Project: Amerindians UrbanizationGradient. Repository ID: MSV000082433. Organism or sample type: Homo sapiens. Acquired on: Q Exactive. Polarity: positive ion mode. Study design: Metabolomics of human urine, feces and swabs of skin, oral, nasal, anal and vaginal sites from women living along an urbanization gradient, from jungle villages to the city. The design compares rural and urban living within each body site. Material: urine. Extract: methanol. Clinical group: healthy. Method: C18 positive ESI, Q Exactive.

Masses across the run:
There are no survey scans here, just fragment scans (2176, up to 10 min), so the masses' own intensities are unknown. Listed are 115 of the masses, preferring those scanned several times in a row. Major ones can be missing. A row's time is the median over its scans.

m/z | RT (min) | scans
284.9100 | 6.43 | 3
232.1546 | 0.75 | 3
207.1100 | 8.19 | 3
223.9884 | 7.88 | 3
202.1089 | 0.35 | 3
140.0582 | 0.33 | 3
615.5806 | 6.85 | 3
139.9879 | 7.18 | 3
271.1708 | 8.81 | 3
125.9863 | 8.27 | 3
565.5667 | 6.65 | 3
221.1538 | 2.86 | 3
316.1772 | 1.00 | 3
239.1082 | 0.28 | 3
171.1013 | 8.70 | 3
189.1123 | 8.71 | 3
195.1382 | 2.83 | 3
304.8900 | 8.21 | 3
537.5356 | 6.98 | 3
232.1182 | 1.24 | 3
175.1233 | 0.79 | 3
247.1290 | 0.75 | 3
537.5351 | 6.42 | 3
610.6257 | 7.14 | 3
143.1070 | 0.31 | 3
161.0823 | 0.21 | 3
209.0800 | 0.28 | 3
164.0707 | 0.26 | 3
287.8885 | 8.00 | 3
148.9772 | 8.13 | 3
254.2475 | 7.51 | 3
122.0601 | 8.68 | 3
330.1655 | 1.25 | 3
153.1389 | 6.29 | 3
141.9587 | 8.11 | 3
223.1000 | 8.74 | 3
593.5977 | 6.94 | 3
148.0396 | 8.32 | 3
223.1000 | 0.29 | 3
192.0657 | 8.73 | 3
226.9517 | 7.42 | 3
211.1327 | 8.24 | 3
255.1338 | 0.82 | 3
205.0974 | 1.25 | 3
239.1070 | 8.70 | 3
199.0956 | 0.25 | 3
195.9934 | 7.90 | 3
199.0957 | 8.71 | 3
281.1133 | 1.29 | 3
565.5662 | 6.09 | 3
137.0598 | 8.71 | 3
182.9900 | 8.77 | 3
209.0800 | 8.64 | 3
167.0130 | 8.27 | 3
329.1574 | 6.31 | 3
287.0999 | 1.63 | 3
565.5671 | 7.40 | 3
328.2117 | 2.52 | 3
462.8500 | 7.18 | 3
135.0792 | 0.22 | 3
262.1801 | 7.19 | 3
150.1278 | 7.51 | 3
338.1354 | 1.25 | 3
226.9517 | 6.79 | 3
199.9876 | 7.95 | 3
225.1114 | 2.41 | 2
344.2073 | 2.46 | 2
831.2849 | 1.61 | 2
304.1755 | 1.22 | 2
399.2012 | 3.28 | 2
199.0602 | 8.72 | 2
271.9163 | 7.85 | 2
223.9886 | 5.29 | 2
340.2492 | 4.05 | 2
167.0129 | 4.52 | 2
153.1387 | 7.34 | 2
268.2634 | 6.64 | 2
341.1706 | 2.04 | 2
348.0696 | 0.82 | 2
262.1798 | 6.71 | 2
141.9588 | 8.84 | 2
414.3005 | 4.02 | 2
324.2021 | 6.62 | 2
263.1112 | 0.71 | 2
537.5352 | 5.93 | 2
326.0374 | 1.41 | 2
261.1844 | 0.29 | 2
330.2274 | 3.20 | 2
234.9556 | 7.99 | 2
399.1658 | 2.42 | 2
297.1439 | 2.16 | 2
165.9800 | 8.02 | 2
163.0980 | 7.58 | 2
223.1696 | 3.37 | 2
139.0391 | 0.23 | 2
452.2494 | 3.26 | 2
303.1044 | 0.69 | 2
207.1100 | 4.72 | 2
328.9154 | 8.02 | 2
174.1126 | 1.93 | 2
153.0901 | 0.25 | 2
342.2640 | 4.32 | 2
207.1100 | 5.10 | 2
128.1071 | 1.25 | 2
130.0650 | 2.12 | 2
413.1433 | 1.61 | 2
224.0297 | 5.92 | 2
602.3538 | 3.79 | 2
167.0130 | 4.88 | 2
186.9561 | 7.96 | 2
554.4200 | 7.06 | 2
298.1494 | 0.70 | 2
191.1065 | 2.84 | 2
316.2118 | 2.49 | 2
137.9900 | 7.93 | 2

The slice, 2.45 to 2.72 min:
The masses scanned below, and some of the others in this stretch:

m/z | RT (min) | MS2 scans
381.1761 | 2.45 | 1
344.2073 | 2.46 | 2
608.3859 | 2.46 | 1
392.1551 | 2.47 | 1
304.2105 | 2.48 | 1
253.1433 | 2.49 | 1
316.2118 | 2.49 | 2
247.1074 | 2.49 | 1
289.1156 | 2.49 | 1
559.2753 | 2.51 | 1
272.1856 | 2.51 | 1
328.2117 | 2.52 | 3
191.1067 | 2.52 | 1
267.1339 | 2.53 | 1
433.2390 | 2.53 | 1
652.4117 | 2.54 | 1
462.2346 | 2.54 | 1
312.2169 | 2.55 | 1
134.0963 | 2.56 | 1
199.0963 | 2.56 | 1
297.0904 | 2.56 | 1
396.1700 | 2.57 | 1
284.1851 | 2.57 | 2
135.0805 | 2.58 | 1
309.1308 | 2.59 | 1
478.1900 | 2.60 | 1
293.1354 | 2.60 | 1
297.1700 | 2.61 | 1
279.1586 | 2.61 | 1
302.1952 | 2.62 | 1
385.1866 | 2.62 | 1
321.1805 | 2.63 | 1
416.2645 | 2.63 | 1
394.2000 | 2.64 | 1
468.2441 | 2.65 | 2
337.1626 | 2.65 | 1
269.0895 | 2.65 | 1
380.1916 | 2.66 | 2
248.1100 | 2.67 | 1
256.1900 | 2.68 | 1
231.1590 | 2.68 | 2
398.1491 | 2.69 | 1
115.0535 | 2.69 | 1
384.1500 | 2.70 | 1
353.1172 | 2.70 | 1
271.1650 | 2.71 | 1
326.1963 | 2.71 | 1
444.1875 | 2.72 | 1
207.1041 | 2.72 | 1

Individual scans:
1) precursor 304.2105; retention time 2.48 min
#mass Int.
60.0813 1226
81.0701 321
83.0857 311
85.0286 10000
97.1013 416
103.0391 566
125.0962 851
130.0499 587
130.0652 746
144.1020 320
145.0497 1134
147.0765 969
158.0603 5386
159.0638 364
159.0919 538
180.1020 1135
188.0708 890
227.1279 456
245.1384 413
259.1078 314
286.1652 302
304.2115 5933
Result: Fragments are those of a acylcarnitine. Mass fits CAR 8:0;O, C15H29NO5, as [M+H]+.
Fragment ions: 60.0813: C3H10N+ | 85.0286: C4H5O2+ | 97.1013: C7H13+ | 103.0391: C4H7O3+ | 125.0962: C8H13O+ | 130.0499: C5H8NO3+ | 130.0652: C9H8N+ | 145.0497: C6H9O4+ | 227.1279: C12H19O4+ | 245.1384: C12H21O5+ | 304.2115: C15H30NO5+ (precursor)

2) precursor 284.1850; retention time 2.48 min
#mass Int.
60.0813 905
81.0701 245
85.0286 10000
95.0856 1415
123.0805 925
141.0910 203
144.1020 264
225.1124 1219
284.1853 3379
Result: Fragments are those of a acylcarnitine. Mass fits CAR 8:2, C15H25NO4, as [M+H]+. Double-bond position and branching are not determined.
Fragment ions: 60.0813: C3H10N+ | 85.0286: C4H5O2+ | 95.0856: C7H11+ | 123.0805: C8H11O+ | 225.1124: C12H17O4+ | 284.1853: C15H26NO4+ (precursor)

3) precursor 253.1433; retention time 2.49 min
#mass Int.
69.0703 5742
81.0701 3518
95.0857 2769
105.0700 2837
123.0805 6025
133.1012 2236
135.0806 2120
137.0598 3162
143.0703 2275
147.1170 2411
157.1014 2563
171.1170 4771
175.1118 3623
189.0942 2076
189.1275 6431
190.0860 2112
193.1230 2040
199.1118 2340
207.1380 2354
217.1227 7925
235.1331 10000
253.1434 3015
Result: Composition C14H21O4+; not identified further. Confidence 1.00.
Fragment ions: 69.0703: C5H9+ | 81.0701: C6H9+ | 95.0857: C7H11+ | 105.0700: C8H9+ | 123.0805: C8H11O+ | 133.1012: C10H13+ | 135.0806: C9H11O+ | 137.0598: C8H9O2+ | 143.0703: C7H11O3+ | 147.1170: C11H15+ | 157.1014: C12H13+ | 171.1170: C13H15+ | 175.1118: C12H15O+ | 189.1275: C13H17O+ | 193.1230: C12H17O2+ | 199.1118: C14H15O+ | 207.1380: C13H19O2+ | 217.1227: C14H17O2+ | 235.1331: C14H19O3+ | 253.1434: C14H21O4+ (precursor)

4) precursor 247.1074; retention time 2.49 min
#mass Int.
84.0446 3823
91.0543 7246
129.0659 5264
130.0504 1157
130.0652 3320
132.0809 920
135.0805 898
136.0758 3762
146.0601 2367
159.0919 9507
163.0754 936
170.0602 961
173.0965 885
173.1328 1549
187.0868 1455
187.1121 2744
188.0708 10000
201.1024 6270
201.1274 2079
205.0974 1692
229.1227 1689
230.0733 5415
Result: Composition C13H15N2O3+; not identified further. Confidence 0.92.
Fragment ions: 84.0446: C4H6NO+ | 91.0543: C7H7+ | 129.0659: C5H9N2O2+ | 130.0504: C5H8NO3+ | 130.0652: C9H8N+ | 132.0809: C9H10N+ | 135.0805: C9H11O+ | 136.0758: C8H10NO+ | 146.0601: C9H8NO+ | 159.0919: C10H11N2+ | 163.0754: C10H11O2+ | 170.0602: C11H8NO+ | 173.0965: C12H13O+ | 187.0868: C11H11N2O+ | 188.0708: C11H10NO2+ | 201.1024: C12H13N2O+ | 205.0974: C11H13N2O2+

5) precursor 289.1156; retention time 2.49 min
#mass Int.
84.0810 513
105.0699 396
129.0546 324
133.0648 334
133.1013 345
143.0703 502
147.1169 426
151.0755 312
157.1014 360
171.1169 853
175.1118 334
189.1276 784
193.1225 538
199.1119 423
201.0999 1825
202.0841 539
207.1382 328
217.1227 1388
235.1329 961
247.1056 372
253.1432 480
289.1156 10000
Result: Tentative composition C13H18N2NaO4+. Another ion of the same compound would help confirm this. Confidence 0.87.
Fragment ions: 84.0810: C5H10N+ | 105.0699: C8H9+ | 129.0546: C6H9O3+ | 133.0648: C9H9O+ | 133.1013: C10H13+ | 143.0703: C7H11O3+ | 147.1169: C11H15+ | 151.0755: C9H11O2+ | 157.1014: C12H13+ | 175.1118: C12H15O+ | 193.1225: C12H17O2+ | 201.0999: C10H14N2NaO+ | 202.0841: C10H13NNaO2+ | 247.1056: C11H16N2NaO3+ | 289.1156: C13H18N2NaO4+ (precursor)

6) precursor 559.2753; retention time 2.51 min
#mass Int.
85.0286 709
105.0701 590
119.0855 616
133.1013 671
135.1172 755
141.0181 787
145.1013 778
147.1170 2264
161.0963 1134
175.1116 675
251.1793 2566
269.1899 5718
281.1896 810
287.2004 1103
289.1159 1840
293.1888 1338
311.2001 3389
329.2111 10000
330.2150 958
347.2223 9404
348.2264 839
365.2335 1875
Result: Likely formula C27H42O12 ([M+H]+, ion C27H43O12+). Confidence 0.95. Class: Steroids and steroid derivatives.
Fragment ions: 85.0286: C4H5O2+ | 105.0701: C8H9+ | 119.0855: C9H11+ | 133.1013: C10H13+ | 135.1172: C10H15+ | 141.0181: C6H5O4+ | 145.1013: C11H13+ | 147.1170: C11H15+ | 161.0963: C11H13O+ | 175.1116: C12H15O+ | 251.1793: C19H23+ | 269.1899: C19H25O+ | 281.1896: C20H25O+ | 287.2004: C19H27O2+ | 329.2111: C21H29O3+ | 347.2223: C21H31O4+ | 365.2335: C21H33O5+

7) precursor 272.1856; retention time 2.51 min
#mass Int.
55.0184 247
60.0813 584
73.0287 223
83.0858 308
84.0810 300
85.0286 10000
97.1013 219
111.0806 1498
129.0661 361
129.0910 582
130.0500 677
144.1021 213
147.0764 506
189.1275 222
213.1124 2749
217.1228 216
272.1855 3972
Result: Fragments are those of a acylcarnitine. Mass fits CAR 7:1, C14H25NO4, as [M+H]+.
Fragment ions: 60.0813: C3H10N+ | 85.0286: C4H5O2+ | 111.0806: C7H11O+ | 129.0910: C7H13O2+ | 130.0500: C5H8NO3+ | 213.1124: C11H17O4+ | 272.1855: C14H26NO4+ (precursor)

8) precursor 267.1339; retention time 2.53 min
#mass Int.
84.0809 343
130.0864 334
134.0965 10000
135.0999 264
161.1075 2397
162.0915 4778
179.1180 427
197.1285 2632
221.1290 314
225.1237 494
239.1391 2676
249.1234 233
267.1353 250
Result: Likely formula C13H18N2O4 ([M+H]+, ion C13H19N2O4+). Confidence 0.91. Class: Carboxylic acids and derivatives.
Structure candidates for C13H18N2O4 [M+H]+, most likely first: CC(=O)NC(CCCCn1cccc1C=O)C(=O)O (in silico), p=19% | not listed, p=81%
Fragment ions: 134.0965: C9H12N+ | 161.1075: C10H13N2+ | 162.0915: C10H12NO+ | 179.1180: C10H15N2O+ | 197.1285: C10H17N2O2+ | 225.1237: C11H17N2O3+ | 239.1391: C12H19N2O3+ | 267.1353: C13H19N2O4+ (precursor)

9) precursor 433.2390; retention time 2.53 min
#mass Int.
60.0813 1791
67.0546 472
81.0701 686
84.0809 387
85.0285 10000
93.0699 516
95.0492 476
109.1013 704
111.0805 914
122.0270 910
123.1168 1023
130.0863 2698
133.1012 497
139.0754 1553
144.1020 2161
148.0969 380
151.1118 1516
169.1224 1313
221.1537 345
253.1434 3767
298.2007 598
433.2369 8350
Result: Likely formula C20H36N2O6S ([M+H]+, ion C20H37N2O6S+). Confidence 0.92.
Structure candidates for C20H36N2O6S [M+H]+, most likely first: CCCCCC=CC(CC(=O)OC(CC(=O)[O-])C[N+](C)(C)C)SCC(N)C(=O)O (in silico), p=14% | CCCCCC=CC(CC(=O)OC(CCC(=O)[O-])[N+](C)(C)C)SCC(N)C(=O)O (in silico), p=3% | not listed, p=83%
Fragment ions: 60.0813: C3H10N+ | 67.0546: C5H7+ | 81.0701: C6H9+ | 85.0285: C4H5O2+ | 93.0699: C7H9+ | 95.0492: C6H7O+ | 109.1013: C8H13+ | 111.0805: C7H11O+ | 122.0270: C3H8NO2S+ | 123.1168: C9H15+ | 130.0863: C6H12NO2+ | 133.1012: C10H13+ | 139.0754: C8H11O2+ | 144.1020: C7H14NO2+ | 151.1118: C10H15O+ | 169.1224: C10H17O2+ | 253.1434: C14H21O4+ | 298.2007: C16H28NO4+ | 433.2369: C20H37N2O6S+ (precursor)

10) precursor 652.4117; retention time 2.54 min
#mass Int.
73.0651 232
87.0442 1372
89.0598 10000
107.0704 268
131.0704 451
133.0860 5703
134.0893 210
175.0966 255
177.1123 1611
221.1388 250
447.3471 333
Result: [M+NH4]+ of C28H58O15. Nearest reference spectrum HO-PEG14-OH, OCCOCCOCCOCCOCCOCCOCCOCCOCCOCCOCCOCCOCCOCCO; the fit is partial, so an isomer is as likely.
Fragment ions: 73.0651: C4H9O+ | 87.0442: C4H7O2+ | 89.0598: C4H9O2+ | 131.0704: C6H11O3+ | 133.0860: C6H13O3+ | 175.0966: C8H15O4+ | 177.1123: C8H17O4+ | 221.1388: C10H21O5+

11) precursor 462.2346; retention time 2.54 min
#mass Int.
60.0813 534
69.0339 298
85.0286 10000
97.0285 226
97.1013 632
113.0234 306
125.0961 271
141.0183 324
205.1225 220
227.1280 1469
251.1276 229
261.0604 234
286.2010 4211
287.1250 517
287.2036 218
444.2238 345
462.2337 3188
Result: Likely formula C21H35NO10 ([M+H]+, ion C21H36NO10+). Confidence 0.86.
Fragment ions: 60.0813: C3H10N+ | 85.0286: C4H5O2+ | 97.1013: C7H13+ | 227.1280: C12H19O4+ | 286.2010: C15H28NO4+ | 462.2337: C21H36NO10+ (precursor)

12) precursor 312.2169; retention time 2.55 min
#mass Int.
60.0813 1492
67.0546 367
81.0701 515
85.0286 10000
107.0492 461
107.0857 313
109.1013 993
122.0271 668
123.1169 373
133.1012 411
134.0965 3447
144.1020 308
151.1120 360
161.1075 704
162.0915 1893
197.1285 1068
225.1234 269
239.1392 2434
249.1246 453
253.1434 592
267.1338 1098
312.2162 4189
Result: Lipid: CAR 10:2 (C17H29NO4, [M+H]+).
Fragment ions: 60.0813: C3H10N+ | 81.0701: C6H9+ | 85.0286: C4H5O2+ | 107.0492: C7H7O+ | 109.1013: C8H13+ | 133.1012: C10H13+ | 134.0965: C9H12N+ | 162.0915: C10H12NO+ | 253.1434: C14H21O4+ | 312.2162: C17H30NO4+ (precursor)

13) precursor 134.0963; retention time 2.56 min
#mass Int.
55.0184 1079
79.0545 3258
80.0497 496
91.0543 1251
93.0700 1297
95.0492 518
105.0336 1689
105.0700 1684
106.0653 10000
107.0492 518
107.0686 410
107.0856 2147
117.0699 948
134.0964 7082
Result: Composition C9H12N+; not identified further. Confidence 1.00.
Fragment ions: 79.0545: C6H7+ | 80.0497: C5H6N+ | 91.0543: C7H7+ | 93.0700: C7H9+ | 105.0700: C8H9+ | 106.0653: C7H8N+ | 107.0856: C8H11+ | 117.0699: C9H9+ | 134.0964: C9H12N+ (precursor)

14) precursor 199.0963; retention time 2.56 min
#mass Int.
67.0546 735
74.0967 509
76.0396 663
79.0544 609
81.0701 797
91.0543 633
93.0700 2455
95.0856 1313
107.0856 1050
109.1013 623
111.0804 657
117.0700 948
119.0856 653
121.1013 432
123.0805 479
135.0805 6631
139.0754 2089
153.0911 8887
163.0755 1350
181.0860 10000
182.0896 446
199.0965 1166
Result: Likely formula C10H14O4 ([M+H]+, ion C10H15O4+). Confidence 0.98.
Fragment ions: 67.0546: C5H7+ | 79.0544: C6H7+ | 81.0701: C6H9+ | 91.0543: C7H7+ | 93.0700: C7H9+ | 95.0856: C7H11+ | 107.0856: C8H11+ | 109.1013: C8H13+ | 111.0804: C7H11O+ | 117.0700: C9H9+ | 119.0856: C9H11+ | 121.1013: C9H13+ | 123.0805: C8H11O+ | 135.0805: C9H11O+ | 139.0754: C8H11O2+ | 153.0911: C9H13O2+ | 163.0755: C10H11O2+ | 181.0860: C10H13O3+ | 199.0965: C10H15O4+ (precursor)

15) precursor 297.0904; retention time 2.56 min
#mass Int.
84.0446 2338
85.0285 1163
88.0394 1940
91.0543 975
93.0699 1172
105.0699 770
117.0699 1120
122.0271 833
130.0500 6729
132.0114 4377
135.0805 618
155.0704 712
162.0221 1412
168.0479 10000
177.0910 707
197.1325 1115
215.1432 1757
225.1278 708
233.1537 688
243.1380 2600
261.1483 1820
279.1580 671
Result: Candidate ion formulas, none certain: C13H17N2O4S+, score 0.35. Neutral losses: C5H7NO3 to 168.0479. By mass alone: 155.0704 C8H11O3+, 135.0805 C9H11O+, 130.0500 C5H8NO3+, 117.0699 C9H9+, 105.0699 C8H9+, 93.0699 C7H9+, 91.0543 C7H7+, 88.0394 C3H6NO2+, 85.0285 C4H5O2+, 84.0446 C4H6NO+. Possible markers: 84.0446 (glutamate or glutamine fragment).

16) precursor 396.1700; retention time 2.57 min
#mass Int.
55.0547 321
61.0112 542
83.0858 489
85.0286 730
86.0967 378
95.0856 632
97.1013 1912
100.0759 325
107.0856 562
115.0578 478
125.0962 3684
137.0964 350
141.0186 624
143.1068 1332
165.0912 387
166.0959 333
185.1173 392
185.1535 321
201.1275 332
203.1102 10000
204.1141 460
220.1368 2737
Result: Tentative composition C16H30NO8S+. Confidence 0.78.
Fragment ions: 61.0112: C2H5S+ | 83.0858: C6H11+ | 85.0286: C4H5O2+ | 95.0856: C7H11+ | 97.1013: C7H13+ | 107.0856: C8H11+ | 115.0578: C6H11S+ | 125.0962: C8H13O+ | 141.0186: C6H5O4+ | 143.1068: C8H15O2+ | 203.1102: C10H19O2S+ | 220.1368: C10H22NO2S+

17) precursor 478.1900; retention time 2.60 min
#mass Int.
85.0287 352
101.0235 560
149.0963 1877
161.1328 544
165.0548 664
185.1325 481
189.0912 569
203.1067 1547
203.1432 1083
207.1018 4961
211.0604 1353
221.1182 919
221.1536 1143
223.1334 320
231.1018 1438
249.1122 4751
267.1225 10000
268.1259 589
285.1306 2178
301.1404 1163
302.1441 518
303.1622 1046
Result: Likely formula C20H28O12 ([M+NH4]+, ion C20H32NO12+). Confidence 0.99.
Fragment ions: 101.0235: C4H5O3+ | 149.0963: C10H13O+ | 161.1328: C12H17+ | 165.0548: C9H9O3+ | 185.1325: C14H17+ | 189.0912: C12H13O2+ | 203.1067: C13H15O2+ | 203.1432: C14H19O+ | 207.1018: C12H15O3+ | 211.0604: C10H11O5+ | 221.1182: C13H17O3+ | 221.1536: C14H21O2+ | 231.1018: C14H15O3+ | 249.1122: C14H17O4+ | 267.1225: C14H19O5+

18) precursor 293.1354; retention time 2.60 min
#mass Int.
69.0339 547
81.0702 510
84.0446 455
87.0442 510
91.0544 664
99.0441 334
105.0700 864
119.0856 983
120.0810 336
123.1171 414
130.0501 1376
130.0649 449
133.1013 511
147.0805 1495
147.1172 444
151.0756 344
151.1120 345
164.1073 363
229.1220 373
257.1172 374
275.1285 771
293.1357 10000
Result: By mass alone: 151.1120 C10H15O+, 147.1172 C11H15+, 133.1013 C10H13+, 130.0649 C9H8N+, 130.0501 C5H8NO3+, 123.1171 C9H15+, 119.0856 C9H11+, 105.0700 C8H9+, 99.0441 C5H7O2+, 91.0544 C7H7+, 87.0442 C4H7O2+, 84.0446 C4H6NO+, 81.0702 C6H9+, 69.0339 C4H5O+. Possible markers: 130.0649 (indole methylene), 91.0544 (benzyl or tropylium), 84.0446 (glutamate or glutamine fragment).

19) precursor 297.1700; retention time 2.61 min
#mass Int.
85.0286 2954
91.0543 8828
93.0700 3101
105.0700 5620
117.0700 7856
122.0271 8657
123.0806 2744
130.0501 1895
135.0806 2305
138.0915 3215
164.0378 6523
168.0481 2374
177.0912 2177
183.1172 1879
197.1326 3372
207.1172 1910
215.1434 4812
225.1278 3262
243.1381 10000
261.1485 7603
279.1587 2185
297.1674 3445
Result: Composition C16H25O5+; not identified further. Another ion of the same compound would help confirm this. Confidence 0.93.
Fragment ions: 85.0286: C4H5O2+ | 91.0543: C7H7+ | 93.0700: C7H9+ | 105.0700: C8H9+ | 117.0700: C9H9+ | 123.0806: C8H11O+ | 135.0806: C9H11O+ | 177.0912: C11H13O2+ | 183.1172: C14H15+ | 197.1326: C15H17+ | 207.1172: C16H15+ | 215.1434: C15H19O+ | 225.1278: C16H17O+ | 243.1381: C16H19O2+ | 261.1485: C16H21O3+ | 279.1587: C16H23O4+ | 297.1674: C16H25O5+ (precursor)

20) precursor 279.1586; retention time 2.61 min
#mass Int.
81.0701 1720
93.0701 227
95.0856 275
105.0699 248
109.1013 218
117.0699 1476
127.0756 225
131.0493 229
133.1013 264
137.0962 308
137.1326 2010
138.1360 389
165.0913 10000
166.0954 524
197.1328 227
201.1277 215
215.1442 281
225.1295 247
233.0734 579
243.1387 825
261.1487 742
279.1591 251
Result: Composition C16H23O4+; not identified further. Confidence 1.00.
Fragment ions: 81.0701: C6H9+ | 117.0699: C9H9+ | 137.1326: C10H17+ | 165.0913: C10H13O2+ | 243.1387: C16H19O2+ | 261.1487: C16H21O3+ | 279.1591: C16H23O4+ (precursor)

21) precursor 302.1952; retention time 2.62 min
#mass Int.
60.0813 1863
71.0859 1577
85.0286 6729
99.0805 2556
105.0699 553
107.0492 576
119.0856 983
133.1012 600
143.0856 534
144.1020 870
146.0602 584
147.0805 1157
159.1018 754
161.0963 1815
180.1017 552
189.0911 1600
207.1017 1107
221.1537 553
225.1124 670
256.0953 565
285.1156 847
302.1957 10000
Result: Level 3: CAR 8:1;O | C15H27NO5 | [M+H]+.
Fragment ions: 60.0813: C3H10N+ | 71.0859: C5H11+ | 85.0286: C4H5O2+ | 99.0805: C6H11O+ | 105.0699: C8H9+ | 107.0492: C7H7O+ | 119.0856: C9H11+ | 133.1012: C10H13+ | 143.0856: C11H11+ | 144.1020: C7H14NO2+ | 146.0602: C9H8NO+ | 147.0805: C10H11O+ | 159.1018: C8H15O3+ | 161.0963: C11H13O+ | 189.0911: C12H13O2+ | 207.1017: C12H15O3+ | 221.1537: C14H21O2+ | 225.1124: C12H17O4+ | 302.1957: C15H28NO5+ (precursor)

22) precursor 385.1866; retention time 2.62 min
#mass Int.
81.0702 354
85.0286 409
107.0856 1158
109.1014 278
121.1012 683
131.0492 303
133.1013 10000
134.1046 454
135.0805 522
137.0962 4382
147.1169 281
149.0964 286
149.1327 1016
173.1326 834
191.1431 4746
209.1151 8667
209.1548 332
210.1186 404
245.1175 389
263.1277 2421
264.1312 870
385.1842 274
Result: Likely formula C19H28O8 ([M+H]+, ion C19H29O8+). Confidence 0.90.
Structure candidates for C19H28O8 [M+H]+, most likely first: CC1=CC(=O)CC(C)(C)C1C=CC(C)OC1OC(C(=O)O)C(O)C(O)C1O (in silico), p=13% | not listed, p=87%
Fragment ions: 85.0286: C4H5O2+ | 107.0856: C8H11+ | 121.1012: C9H13+ | 133.1013: C10H13+ | 135.0805: C9H11O+ | 137.0962: C9H13O+ | 149.1327: C11H17+ | 173.1326: C13H17+ | 191.1431: C13H19O+ | 263.1277: C15H19O4+ | 385.1842: C19H29O8+ (precursor)

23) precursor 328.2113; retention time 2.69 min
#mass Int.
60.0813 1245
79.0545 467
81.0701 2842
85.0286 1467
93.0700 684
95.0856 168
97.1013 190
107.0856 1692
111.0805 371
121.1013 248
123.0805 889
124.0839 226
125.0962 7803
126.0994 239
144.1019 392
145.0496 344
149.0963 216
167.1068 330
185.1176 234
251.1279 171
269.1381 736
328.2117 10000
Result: Composition C17H30NO5+; not identified further. Confidence 0.98.
Fragment ions: 60.0813: C3H10N+ | 79.0545: C6H7+ | 81.0701: C6H9+ | 85.0286: C4H5O2+ | 93.0700: C7H9+ | 107.0856: C8H11+ | 111.0805: C7H11O+ | 123.0805: C8H11O+ | 125.0962: C8H13O+ | 144.1019: C7H14NO2+ | 145.0496: C6H9O4+ | 167.1068: C10H15O2+ | 269.1381: C14H21O5+ | 328.2117: C17H30NO5+ (precursor)

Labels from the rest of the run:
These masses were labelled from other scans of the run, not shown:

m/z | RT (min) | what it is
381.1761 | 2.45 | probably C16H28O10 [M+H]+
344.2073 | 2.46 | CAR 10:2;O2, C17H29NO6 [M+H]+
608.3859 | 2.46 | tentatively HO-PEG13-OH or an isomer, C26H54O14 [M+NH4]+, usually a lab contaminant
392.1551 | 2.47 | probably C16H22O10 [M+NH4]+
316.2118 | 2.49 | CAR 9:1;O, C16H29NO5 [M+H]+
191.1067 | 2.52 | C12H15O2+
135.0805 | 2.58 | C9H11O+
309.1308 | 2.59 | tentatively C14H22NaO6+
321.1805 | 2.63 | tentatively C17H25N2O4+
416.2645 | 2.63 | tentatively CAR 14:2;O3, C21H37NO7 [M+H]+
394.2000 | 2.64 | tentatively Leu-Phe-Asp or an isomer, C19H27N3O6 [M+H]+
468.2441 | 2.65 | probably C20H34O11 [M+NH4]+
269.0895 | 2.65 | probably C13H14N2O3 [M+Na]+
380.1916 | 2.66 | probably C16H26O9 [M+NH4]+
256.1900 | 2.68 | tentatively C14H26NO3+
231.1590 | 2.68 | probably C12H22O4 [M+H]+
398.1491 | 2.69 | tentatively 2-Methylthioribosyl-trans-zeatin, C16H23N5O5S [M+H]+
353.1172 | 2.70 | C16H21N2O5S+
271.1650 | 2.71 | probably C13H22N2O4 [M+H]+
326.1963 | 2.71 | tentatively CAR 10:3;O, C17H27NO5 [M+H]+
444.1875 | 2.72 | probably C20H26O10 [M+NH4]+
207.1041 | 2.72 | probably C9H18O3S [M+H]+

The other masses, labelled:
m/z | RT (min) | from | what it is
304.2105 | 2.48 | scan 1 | CAR 8:0;O, C15H29NO5 [M+H]+
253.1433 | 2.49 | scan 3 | C14H21O4+
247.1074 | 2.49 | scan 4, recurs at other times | C13H15N2O3+ (perhaps background, or a peak's tail)
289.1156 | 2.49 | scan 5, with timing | probably [M+Na]+ of the molecule that gives 267.1339 (C13H18N2O4)
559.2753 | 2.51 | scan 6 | probably C27H42O12 [M+H]+
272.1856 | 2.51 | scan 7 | CAR 7:1, C14H25NO4 [M+H]+
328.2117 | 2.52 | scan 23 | C17H30NO5+
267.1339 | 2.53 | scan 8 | probably C13H18N2O4 [M+H]+
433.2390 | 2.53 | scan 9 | probably C20H36N2O6S [M+H]+
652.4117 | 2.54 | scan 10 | tentatively HO-PEG14-OH or an isomer, C28H58O15 [M+NH4]+, usually a lab contaminant
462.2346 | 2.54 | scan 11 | probably C21H35NO10 [M+H]+
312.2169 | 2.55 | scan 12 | CAR 10:2, C17H29NO4 [M+H]+
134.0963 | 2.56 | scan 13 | C9H12N+
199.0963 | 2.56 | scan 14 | probably C10H14O4 [M+H]+
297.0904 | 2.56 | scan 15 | unlabelled
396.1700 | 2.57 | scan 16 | tentatively C16H30NO8S+
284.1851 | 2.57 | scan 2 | CAR 8:2, C15H25NO4 [M+H]+
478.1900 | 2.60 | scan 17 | probably C20H28O12 [M+NH4]+
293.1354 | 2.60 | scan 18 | unlabelled
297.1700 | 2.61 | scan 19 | probably C16H25O5+
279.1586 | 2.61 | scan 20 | C16H23O4+
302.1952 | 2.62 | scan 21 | CAR 8:1;O, C15H27NO5 [M+H]+
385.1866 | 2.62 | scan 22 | probably C19H28O8 [M+H]+
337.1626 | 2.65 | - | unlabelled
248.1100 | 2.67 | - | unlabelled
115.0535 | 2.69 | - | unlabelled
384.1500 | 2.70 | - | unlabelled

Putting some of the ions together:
- At 2.53 min, 2 masses probably come from one molecule, C13H18N2O4: 267.1339 [M+H]+ and 289.1156 [M+Na]+.